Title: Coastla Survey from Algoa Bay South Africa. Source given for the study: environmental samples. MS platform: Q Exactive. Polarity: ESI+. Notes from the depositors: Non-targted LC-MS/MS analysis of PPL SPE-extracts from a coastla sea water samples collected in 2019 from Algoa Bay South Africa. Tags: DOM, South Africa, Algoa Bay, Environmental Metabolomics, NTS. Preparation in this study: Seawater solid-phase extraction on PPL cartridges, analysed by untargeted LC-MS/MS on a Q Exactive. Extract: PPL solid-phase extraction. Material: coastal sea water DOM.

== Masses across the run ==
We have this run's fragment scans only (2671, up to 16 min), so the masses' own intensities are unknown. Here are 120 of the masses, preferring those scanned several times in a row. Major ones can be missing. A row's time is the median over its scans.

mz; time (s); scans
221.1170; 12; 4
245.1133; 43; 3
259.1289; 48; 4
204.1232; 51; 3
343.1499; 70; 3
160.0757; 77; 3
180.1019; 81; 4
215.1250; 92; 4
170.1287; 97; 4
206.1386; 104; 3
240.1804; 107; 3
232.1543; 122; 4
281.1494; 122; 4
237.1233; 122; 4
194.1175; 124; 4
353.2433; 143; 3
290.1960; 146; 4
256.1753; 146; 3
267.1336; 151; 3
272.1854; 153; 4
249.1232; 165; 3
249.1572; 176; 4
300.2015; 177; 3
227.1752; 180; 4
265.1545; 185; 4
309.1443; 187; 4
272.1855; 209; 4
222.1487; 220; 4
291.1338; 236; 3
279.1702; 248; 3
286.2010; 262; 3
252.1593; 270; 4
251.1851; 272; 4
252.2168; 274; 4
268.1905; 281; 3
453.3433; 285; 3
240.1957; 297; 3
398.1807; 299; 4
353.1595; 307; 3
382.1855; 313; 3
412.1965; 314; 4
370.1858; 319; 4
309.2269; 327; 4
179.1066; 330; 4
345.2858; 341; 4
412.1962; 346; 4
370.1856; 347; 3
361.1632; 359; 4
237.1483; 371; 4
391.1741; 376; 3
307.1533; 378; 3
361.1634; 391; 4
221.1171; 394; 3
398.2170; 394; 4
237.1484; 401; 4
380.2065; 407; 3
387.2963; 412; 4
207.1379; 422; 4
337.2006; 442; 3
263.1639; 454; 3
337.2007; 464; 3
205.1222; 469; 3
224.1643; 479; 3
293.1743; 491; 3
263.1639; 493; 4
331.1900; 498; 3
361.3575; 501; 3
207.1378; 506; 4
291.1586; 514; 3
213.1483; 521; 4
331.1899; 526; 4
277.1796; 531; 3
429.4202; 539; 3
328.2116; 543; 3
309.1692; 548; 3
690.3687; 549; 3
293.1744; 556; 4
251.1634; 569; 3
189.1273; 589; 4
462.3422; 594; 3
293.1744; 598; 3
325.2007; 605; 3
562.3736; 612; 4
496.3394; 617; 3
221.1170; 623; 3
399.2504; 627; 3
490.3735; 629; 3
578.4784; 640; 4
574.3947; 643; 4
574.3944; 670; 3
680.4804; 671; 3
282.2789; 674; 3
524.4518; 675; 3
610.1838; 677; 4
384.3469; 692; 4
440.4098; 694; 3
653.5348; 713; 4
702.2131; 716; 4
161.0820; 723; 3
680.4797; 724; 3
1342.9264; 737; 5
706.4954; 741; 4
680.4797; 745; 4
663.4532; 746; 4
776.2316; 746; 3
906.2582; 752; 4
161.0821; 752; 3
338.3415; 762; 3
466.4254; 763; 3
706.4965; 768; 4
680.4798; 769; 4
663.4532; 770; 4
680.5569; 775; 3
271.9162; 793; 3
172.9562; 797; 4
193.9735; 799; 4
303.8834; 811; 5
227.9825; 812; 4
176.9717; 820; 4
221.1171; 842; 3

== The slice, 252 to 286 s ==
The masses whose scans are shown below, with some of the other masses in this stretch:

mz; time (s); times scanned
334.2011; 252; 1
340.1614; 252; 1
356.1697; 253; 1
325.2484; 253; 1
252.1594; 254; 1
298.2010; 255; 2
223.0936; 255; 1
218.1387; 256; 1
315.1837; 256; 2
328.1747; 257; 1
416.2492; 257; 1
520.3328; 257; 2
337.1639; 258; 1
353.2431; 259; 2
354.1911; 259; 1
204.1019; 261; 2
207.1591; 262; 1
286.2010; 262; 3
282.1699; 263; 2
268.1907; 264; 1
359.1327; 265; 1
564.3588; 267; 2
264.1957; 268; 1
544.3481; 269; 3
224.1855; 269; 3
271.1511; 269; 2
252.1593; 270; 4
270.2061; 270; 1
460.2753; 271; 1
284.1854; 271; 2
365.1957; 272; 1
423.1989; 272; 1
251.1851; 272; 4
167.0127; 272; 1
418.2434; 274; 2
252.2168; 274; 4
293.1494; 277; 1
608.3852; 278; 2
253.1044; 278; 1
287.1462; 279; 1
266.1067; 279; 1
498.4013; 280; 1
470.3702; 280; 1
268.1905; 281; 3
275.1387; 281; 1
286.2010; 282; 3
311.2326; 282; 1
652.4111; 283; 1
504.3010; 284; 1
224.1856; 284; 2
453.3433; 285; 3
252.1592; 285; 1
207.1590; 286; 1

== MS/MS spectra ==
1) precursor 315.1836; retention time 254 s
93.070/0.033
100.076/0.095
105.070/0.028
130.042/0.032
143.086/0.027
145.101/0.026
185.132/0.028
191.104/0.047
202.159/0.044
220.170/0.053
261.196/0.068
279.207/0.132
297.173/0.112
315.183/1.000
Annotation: Mass differences fit H2O to 297.173. Fragments with one fitting formula: 143.086 C11H11+, 105.070 C8H9+, 100.076 C5H10NO+, 93.070 C7H9+.

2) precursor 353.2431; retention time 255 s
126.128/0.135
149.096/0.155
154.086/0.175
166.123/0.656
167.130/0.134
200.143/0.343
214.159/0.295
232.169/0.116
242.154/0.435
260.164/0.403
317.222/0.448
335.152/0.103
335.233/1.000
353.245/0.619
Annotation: Ion formula C19H33N2O4+; adduct and structure open.
Peak formulas, by exact mass:
126.128: C8H16N+
149.096: C10H13O+
154.086: C8H12NO2+
166.123: C10H16NO+
232.169: C15H22NO+
242.154: C16H20NO+
260.164: C16H22NO2+
317.222: C19H29N2O2+ (loss of 2 H2O)
335.233: C19H31N2O3+ (loss of H2O)
353.245: C19H33N2O4+ precursor

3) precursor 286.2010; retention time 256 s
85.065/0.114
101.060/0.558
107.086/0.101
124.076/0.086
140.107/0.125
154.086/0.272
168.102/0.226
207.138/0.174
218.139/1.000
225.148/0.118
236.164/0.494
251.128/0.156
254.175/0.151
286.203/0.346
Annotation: Ion formula C15H28NO4+; adduct and structure open.
Peak formulas, by exact mass:
85.065: C5H9O+
101.060: C5H9O2+
107.086: C8H11+
124.076: C7H10NO+
140.107: C8H14NO+
154.086: C8H12NO2+
168.102: C9H14NO2+
207.138: C13H19O2+
218.139: C10H20NO4+ (loss of C5H8)
225.148: C13H21O3+ (loss of C2H7NO)
236.164: C14H22NO2+
254.175: C14H24NO3+ (loss of CH4O)
286.203: C15H28NO4+ precursor

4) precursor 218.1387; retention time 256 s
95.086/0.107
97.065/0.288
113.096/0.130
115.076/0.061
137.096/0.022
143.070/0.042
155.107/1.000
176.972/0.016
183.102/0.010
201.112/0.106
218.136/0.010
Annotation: Ion formula C10H20NO4+; adduct and structure open.
Peak formulas, by exact mass:
95.086: C7H11+
97.065: C6H9O+
113.096: C7H13O+
115.076: C6H11O2+
143.070: C7H11O3+ (loss of C3H9NO)
155.107: C9H15O2+ (loss of CH5NO2)
201.112: C10H17O4+ (loss of NH3)

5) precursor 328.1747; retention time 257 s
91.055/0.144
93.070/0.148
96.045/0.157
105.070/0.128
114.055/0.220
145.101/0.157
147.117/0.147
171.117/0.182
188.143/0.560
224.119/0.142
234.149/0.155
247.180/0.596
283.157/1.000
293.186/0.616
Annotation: Fragments with one fitting formula: 147.117 C11H15+, 114.055 C5H8NO2+, 105.070 C8H9+, 96.045 C5H6NO+, 93.070 C7H9+, 91.055 C7H7+.

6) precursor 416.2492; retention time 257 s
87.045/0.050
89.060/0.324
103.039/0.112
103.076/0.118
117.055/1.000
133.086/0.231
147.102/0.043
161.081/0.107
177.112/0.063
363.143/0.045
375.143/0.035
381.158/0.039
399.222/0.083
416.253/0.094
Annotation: [M+NH4]+ of C17H34O10; a weak lead is COC(=O)COCCOCCOCCOCCOCCOCCOCCO or something close to it. Class: Carboxylic acids and derivatives.
Structure candidates for C17H34O10 [M+NH4]+, most likely first:
COC(=O)COCCOCCOCCOCCOCCOCCOCCO 38%
other 62%
Peak formulas, by exact mass:
87.045: C4H7O2+
89.060: C4H9O2+
103.039: C4H7O3+
103.076: C5H11O2+
117.055: C5H9O3+
147.102: C7H15O3+
161.081: C7H13O4+
177.112: C8H17O4+
399.222: C17H35O10+ (loss of NH3)
416.253: C17H38NO10+ precursor

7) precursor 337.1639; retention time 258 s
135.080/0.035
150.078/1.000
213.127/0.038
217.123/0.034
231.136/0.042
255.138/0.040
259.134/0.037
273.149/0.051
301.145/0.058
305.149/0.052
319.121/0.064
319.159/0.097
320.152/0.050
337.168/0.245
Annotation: Ion formula C18H25O6+; adduct and structure open. This scan alone may not settle the call. Much of the strong signal is not assigned to this ion.

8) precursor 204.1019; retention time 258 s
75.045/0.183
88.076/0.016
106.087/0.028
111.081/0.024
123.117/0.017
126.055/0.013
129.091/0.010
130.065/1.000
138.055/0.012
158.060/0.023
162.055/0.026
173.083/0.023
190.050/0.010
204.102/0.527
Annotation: Ion formula C12H14NO2+; adduct and structure open.
Peak formulas, by exact mass:
75.045: C3H7O2+
130.065: C9H8N+ (loss of C3H6O2)
204.102: C12H14NO2+ precursor

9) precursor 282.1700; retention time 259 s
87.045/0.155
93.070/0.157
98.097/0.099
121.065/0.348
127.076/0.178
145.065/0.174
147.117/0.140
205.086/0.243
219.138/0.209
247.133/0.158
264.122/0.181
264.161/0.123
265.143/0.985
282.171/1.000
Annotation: Ion formula C15H24NO4+; adduct and structure open.
Peak formulas, by exact mass:
87.045: C4H7O2+
93.070: C7H9+
121.065: C8H9O+
127.076: C7H11O2+
145.065: C10H9O+
147.117: C11H15+
205.086: C12H13O3+
219.138: C14H19O2+ (loss of CH5NO2)
247.133: C15H19O3+ (loss of H2O + NH3)
264.161: C15H22NO3+ (loss of H2O)
265.143: C15H21O4+ (loss of NH3)
282.171: C15H24NO4+ precursor

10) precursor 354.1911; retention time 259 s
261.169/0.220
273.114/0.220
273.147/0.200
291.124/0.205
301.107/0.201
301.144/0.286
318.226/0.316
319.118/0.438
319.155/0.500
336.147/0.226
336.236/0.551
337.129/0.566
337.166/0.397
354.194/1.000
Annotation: Mass differences fit NH3 to 337.166, H2O + NH3 to 319.155.

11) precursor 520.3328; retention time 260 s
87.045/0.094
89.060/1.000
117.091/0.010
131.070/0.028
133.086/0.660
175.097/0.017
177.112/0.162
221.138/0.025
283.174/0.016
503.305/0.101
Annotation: undecaethylene glycol, C22H46O12, [M+NH4]+, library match (level 2). SMILES OCCOCCOCCOCCOCCOCCOCCOCCOCCOCCOCCO. (Organic oxygen compounds > Organooxygen compounds).
Peak formulas, by exact mass:
87.045: C4H7O2+
89.060: C4H9O2+ (piece *CCOCCO)
131.070: C6H11O3+
175.097: C8H15O4+
177.112: C8H17O4+ (piece *CCOCCOCCOCCO)
221.138: C10H21O5+ (piece *CCOCCOCCOCCOCCO)

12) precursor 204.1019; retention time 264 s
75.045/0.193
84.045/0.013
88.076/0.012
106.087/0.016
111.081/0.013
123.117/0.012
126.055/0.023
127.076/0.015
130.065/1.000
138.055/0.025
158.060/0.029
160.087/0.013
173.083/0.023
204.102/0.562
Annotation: Ion formula C12H14NO2+; adduct and structure open.
Peak formulas, by exact mass:
75.045: C3H7O2+
130.065: C9H8N+ (loss of C3H6O2)
204.102: C12H14NO2+ precursor

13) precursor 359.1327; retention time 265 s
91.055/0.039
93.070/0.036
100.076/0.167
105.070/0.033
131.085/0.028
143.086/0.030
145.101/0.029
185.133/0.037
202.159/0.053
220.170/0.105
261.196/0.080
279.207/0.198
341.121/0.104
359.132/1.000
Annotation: Fragments with one fitting formula: 143.086 C11H11+, 131.085 C10H11+, 105.070 C8H9+, 100.076 C5H10NO+, 93.070 C7H9+, 91.055 C7H7+.

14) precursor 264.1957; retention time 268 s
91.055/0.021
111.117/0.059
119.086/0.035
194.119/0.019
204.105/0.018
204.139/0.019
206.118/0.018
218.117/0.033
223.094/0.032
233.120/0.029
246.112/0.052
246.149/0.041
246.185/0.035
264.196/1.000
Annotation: Tentative composition C16H26NO2+.
Peak formulas, by exact mass:
91.055: C7H7+
111.117: C8H15+
119.086: C9H11+
194.119: C11H16NO2+ (loss of C5H10)
204.139: C13H18NO+ (loss of C3H8O)
206.118: C12H16NO2+ (loss of C4H10)
264.196: C16H26NO2+ precursor

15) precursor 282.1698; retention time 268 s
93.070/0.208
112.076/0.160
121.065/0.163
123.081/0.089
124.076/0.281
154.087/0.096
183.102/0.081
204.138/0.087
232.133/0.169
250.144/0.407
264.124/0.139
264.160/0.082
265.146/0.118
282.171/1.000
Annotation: Ion formula C15H24NO4+; adduct and structure open.
Peak formulas, by exact mass:
93.070: C7H9+
112.076: C6H10NO+
121.065: C8H9O+
123.081: C8H11O+
124.076: C7H10NO+
154.087: C8H12NO2+
183.102: C10H15O3+ (loss of C5H9NO)
204.138: C13H18NO+ (loss of C2H6O3)
232.133: C14H18NO2+
250.144: C14H20NO3+ (loss of CH4O)
264.160: C15H22NO3+ (loss of H2O)
282.171: C15H24NO4+ precursor

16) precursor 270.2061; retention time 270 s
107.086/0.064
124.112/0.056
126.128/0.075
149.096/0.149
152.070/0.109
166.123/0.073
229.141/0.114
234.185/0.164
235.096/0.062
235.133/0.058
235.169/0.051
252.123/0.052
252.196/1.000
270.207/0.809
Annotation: Ion formula C15H28NO3+; adduct and structure open.
Peak formulas, by exact mass:
107.086: C8H11+
124.112: C8H14N+
126.128: C8H16N+
166.123: C10H16NO+
234.185: C15H24NO+ (loss of 2 H2O)
235.169: C15H23O2+ (loss of H2O + NH3)
252.196: C15H26NO2+ (loss of H2O)
270.207: C15H28NO3+ precursor

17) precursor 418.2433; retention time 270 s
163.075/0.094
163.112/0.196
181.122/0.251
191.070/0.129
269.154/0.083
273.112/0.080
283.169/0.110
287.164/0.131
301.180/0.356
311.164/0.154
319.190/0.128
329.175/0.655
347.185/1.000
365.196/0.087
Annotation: Tentative composition C20H36NO8+.
Peak formulas, by exact mass:
163.075: C10H11O2+
163.112: C11H15O+
181.122: C11H17O2+
191.070: C11H11O3+
269.154: C18H21O2+
283.169: C19H23O2+
287.164: C18H23O3+
301.180: C19H25O3+
319.190: C19H27O4+
329.175: C20H25O4+
347.185: C20H27O5+
365.196: C20H29O6+ (loss of 2 H2O + NH3)

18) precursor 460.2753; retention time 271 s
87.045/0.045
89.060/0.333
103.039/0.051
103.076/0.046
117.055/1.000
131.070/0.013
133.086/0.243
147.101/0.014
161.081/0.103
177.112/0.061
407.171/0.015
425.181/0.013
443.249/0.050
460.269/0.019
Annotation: Likely COC(=O)COCCOCCOCCOCCOCCOCCOCCOCCO (C19H38O11, [M+NH4]+). Class: Carboxylic acids and derivatives.
Structure candidates for C19H38O11 [M+NH4]+, most likely first:
COC(=O)COCCOCCOCCOCCOCCOCCOCCOCCO 74%
O=C(O)CCOCCOCCOCCOCCOCCOCCOCCOCCO 5%
other 21%
Peak formulas, by exact mass:
87.045: C4H7O2+
89.060: C4H9O2+ (piece *CCOCCO)
103.039: C4H7O3+
103.076: C5H11O2+
117.055: C5H9O3+
161.081: C7H13O4+
177.112: C8H17O4+ (piece *CCOCCOCCOCCO)
443.249: C19H39O11+ (loss of NH3)

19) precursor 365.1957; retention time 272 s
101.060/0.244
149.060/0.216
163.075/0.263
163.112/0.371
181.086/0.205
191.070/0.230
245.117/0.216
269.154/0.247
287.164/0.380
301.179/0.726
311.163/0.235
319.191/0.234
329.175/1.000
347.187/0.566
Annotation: Likely formula C20H28O6 ([M+H]+, ion C20H29O6+).
Peak formulas, by exact mass:
101.060: C5H9O2+
149.060: C9H9O2+
163.075: C10H11O2+
163.112: C11H15O+
181.086: C10H13O3+
191.070: C11H11O3+
245.117: C15H17O3+
269.154: C18H21O2+
287.164: C18H23O3+ (loss of C2H6O3)
319.191: C19H27O4+ (loss of CH2O2)
329.175: C20H25O4+ (loss of 2 H2O)
347.187: C20H27O5+ (loss of H2O)

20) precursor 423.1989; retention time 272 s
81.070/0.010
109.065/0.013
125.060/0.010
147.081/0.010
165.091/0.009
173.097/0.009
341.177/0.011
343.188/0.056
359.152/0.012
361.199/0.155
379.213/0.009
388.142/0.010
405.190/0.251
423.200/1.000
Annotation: Likely formula C20H32O8 ([M+Na]+, ion C20H32NaO8+).
Structure candidates for C20H32O8 [M+Na]+, most likely first:
CC(=O)C1CC(O)C2C(O)C1(CC1OC(=O)C(C)(C)C1(O)CCO)CC2(C)O 8%
CC1CCC2(O)C3(C)CC(=O)OC2(C1O)C1(O)C(C)C(O)(C(C)C)C(O)C31O 4%
other 88%
Peak formulas, by exact mass:
81.070: C6H9+
109.065: C7H9O+
343.188: C19H28NaO4+ (loss of CH4O4)
361.199: C19H30NaO5+ (loss of CH2O3)
405.190: C20H30NaO7+ (loss of H2O)
423.200: C20H32NaO8+ precursor

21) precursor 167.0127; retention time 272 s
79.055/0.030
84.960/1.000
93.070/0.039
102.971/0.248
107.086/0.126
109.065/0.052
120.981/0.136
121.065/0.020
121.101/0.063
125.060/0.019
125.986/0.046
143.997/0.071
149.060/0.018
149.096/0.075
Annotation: Likely inorganic or metal-containing ion.

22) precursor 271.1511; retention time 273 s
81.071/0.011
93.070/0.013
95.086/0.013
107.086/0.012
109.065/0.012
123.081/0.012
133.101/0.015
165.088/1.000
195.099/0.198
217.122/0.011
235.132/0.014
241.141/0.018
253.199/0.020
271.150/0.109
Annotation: Tentative composition C10H19N6O3+. Another ion of the same compound would help confirm this.
Peak formulas, by exact mass:
165.088: C6H9N6+
195.099: C7H11N6O+ (loss of C3H8O2)
271.150: C10H19N6O3+ precursor

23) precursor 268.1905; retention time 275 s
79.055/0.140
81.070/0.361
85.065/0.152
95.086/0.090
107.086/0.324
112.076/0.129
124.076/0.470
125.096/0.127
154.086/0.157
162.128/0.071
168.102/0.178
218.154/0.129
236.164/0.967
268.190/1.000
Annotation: Ion formula C15H26NO3+; adduct and structure open.
Peak formulas, by exact mass:
79.055: C6H7+
81.070: C6H9+
85.065: C5H9O+
95.086: C7H11+
107.086: C8H11+
112.076: C6H10NO+
124.076: C7H10NO+
125.096: C8H13O+
154.086: C8H12NO2+
162.128: C11H16N+
168.102: C9H14NO2+
218.154: C14H20NO+
236.164: C14H22NO2+ (loss of CH4O)
268.190: C15H26NO3+ precursor

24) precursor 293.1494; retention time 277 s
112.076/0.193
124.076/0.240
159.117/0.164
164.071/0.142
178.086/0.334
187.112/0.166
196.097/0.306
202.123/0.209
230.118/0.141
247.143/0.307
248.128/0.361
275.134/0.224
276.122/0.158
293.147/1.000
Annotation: Mass differences fit CH3NO to 248.128. Fragments with one fitting formula: 159.117 C12H15+, 124.076 C7H10NO+, 112.076 C6H10NO+.

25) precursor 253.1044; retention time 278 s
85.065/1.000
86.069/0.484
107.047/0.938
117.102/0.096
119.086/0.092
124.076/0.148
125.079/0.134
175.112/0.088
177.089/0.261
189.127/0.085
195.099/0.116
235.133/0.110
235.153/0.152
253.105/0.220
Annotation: Tentative composition C11H18NaO5+.
Peak formulas, by exact mass:
85.065: C5H9O+
107.047: C5H8NaO+
119.086: C9H11+
177.089: C9H14NaO2+ (loss of C2H4O3)
195.099: C9H16NaO3+ (loss of C2H2O2)
253.105: C11H18NaO5+ precursor

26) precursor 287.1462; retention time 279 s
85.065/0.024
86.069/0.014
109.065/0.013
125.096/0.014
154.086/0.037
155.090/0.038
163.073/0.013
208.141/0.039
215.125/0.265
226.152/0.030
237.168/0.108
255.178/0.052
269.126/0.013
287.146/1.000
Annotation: Ion formula C12H24NaO6+; adduct and structure open. This scan alone may not settle the call.

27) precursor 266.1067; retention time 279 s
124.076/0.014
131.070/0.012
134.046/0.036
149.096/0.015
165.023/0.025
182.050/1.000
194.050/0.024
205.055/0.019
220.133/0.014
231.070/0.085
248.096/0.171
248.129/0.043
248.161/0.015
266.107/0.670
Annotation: Likely CSc1nc(NCC=C(C)CO)c2[nH]cnc2n1 (C11H15N5OS, [M+H]+). Class: Imidazopyrimidines.
Structure candidates for C11H15N5OS [M+H]+, most likely first:
CSc1nc(NCC=C(C)CO)c2[nH]cnc2n1 80%
other 20%
Peak formulas, by exact mass:
182.050: C6H8N5S+ (piece *Nc1nc(SC)nc2nc[nH]c12)
231.070: C11H11N4S+ (loss of H2O + NH3)
248.096: C11H14N5S+ (loss of H2O)
266.107: C11H16N5OS+ precursor

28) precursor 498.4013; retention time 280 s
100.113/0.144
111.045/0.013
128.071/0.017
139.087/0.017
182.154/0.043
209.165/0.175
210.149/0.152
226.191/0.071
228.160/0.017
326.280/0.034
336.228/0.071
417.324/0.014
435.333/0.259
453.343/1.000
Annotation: Fragments with one fitting formula: 100.113 C6H14N+.

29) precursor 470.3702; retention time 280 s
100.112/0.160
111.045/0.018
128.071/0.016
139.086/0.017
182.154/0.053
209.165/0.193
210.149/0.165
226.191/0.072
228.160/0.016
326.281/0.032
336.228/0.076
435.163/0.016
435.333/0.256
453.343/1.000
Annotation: Tentatively O=C1CCCCC(=O)NCCCCCCNC(=O)CCCCC(=O)NCCCCCCN1 (C24H44N4O4, [M+NH4]+). Class: Lactams.
Structure candidates for C24H44N4O4 [M+NH4]+, most likely first:
O=C1CCCCC(=O)NCCCCCCNC(=O)CCCCC(=O)NCCCCCCN1 68%
other 32%
Peak formulas, by exact mass:
100.112: C6H14N+
182.154: C11H20NO+
209.165: C12H21N2O+
210.149: C12H20NO2+
226.191: C12H24N3O+
435.333: C24H43N4O3+ (loss of H2O + NH3)
453.343: C24H45N4O4+ (loss of NH3)

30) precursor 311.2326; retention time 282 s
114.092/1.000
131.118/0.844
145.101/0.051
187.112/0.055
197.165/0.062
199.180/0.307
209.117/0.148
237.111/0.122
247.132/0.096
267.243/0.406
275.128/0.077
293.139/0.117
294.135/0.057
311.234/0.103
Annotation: Candidate ion formulas, none certain: C17H31N2O3+ 0.67. If right, neutral C17H30N2O3, [M+H]+. Under C17H31N2O3+: peaks explained: 267.243 C16H31N2O+, 209.117 C12H17O3+, 199.180 C11H23N2O+, 197.165 C11H21N2O+, 131.118 C6H15N2O+, 114.092 C6H12NO+. Mass differences fit CO2 to 267.243.

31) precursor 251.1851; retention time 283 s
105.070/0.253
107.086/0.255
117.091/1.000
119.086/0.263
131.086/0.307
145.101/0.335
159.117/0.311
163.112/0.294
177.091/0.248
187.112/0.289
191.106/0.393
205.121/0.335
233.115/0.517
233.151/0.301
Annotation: Likely formula C12H26O5 ([M+H]+, ion C12H27O5+).

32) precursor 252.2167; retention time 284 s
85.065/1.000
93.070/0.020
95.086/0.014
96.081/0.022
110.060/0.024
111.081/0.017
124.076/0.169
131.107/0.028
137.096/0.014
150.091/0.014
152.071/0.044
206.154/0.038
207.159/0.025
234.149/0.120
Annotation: Tentative composition C12H30NO4+. Class: Organooxygen compounds. This scan alone may not settle the call.
Peak formulas, by exact mass:
85.065: C5H9O+

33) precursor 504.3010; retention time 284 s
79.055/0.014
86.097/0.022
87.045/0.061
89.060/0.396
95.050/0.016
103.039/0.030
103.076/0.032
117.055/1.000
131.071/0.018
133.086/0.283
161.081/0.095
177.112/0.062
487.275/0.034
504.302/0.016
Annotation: Likely COC(=O)COCCOCCOCCOCCOCCOCCOCCOCCOCCO (C21H42O12, [M+NH4]+). Class: Carboxylic acids and derivatives.
Structure candidates for C21H42O12 [M+NH4]+, most likely first:
COC(=O)COCCOCCOCCOCCOCCOCCOCCOCCOCCO 78%
other 22%
Peak formulas, by exact mass:
87.045: C4H7O2+
89.060: C4H9O2+ (piece *CCOCCO)
117.055: C5H9O3+
161.081: C7H13O4+
177.112: C8H17O4+ (piece *CCOCCOCCOCCO)
504.302: C21H46NO12+ precursor

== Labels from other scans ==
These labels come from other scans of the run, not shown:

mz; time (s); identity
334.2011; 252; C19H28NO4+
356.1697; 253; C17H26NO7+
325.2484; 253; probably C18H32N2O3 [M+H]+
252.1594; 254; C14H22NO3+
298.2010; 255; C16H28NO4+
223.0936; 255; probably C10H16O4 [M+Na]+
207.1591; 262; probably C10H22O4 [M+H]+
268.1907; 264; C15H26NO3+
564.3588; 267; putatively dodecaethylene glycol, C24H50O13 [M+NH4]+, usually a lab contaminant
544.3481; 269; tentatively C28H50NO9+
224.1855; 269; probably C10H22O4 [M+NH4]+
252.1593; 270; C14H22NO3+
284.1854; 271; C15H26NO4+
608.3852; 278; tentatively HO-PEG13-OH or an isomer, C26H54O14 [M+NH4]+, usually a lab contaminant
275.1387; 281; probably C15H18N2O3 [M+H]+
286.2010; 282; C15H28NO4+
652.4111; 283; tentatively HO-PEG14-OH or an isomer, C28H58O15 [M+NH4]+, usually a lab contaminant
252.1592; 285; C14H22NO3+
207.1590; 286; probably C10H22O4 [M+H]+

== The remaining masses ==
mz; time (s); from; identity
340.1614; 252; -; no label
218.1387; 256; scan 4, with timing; probably [M+NH4]+ of the molecule that gives 223.0936 (C10H16O4)
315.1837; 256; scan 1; no label
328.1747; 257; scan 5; no label
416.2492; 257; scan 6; tentatively COC(=O)COCCOCCOCCOCCOCCOCCOCCO or an isomer, C17H34O10 [M+NH4]+, usually a lab contaminant
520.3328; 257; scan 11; putatively undecaethylene glycol, C22H46O12 [M+NH4]+, usually a lab contaminant
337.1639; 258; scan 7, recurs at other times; probably C18H25O6+ (the spectrum may be mixed) (perhaps background, or a peak's tail)
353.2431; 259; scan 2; C19H33N2O4+
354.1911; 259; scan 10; no label
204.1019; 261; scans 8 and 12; C12H14NO2+
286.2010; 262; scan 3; C15H28NO4+
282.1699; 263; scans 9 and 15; C15H24NO4+
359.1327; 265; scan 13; no label
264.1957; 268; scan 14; tentatively C16H26NO2+
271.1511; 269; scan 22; tentatively C10H19N6O3+
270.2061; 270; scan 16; C15H28NO3+
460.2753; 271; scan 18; likely COC(=O)COCCOCCOCCOCCOCCOCCOCCOCCO, C19H38O11 [M+NH4]+, usually a lab contaminant
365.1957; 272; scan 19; probably C20H28O6 [M+H]+
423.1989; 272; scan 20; probably C20H32O8 [M+Na]+
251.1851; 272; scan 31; probably C12H26O5 [M+H]+
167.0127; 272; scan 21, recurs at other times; probably an inorganic or metal-containing ion (perhaps background, or a peak's tail)
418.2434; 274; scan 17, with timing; probably [M+NH4]+ of the molecule that gives 423.1989 (C20H32O8)
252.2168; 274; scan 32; tentatively C12H30NO4+
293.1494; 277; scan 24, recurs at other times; no label (perhaps background, or a peak's tail)
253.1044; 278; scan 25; tentatively C11H18NaO5+
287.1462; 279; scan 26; probably C12H24NaO6+
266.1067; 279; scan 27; likely CSc1nc(NCC=C(C)CO)c2[nH]cnc2n1, C11H15N5OS [M+H]+
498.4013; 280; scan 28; no label
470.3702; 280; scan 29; tentatively O=C1CCCCC(=O)NCCCCCCNC(=O)CCCCC(=O)NCCCCCCN1, C24H44N4O4 [M+NH4]+, usually a lab contaminant
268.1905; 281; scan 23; C15H26NO3+
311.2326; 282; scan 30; no label
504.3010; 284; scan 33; likely COC(=O)COCCOCCOCCOCCOCCOCCOCCOCCOCCO, C21H42O12 [M+NH4]+, usually a lab contaminant
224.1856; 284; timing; probably [M+NH4]+ of the molecule that gives 207.1590 (C10H22O4)
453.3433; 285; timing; probably [M+H]+ of the molecule that gives 470.3702 (tentatively O=C1CCCCC(=O)NCCCCCCNC(=O)CCCCC(=O)NCCCCCCN1), usually a lab contaminant

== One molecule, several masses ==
- At 255 s, 2 masses probably come from one molecule, C10H16O4: 223.0936 [M+Na]+ and 218.1387 [M+NH4]+.
- At 272 s, 2 masses probably come from one molecule, C20H32O8: 423.1989 [M+Na]+ and 418.2434 [M+NH4]+.
- At 280 s, 2 masses probably come from one molecule, tentatively O=C1CCCCC(=O)NCCCCCCNC(=O)CCCCC(=O)NCCCCCCN1 (C24H44N4O4), usually a lab contaminant: 470.3702 [M+NH4]+ and 453.3433 [M+H]+.
- At 286 s, 2 masses probably come from one molecule, C10H22O4: 207.1590 [M+H]+ and 224.1856 [M+NH4]+.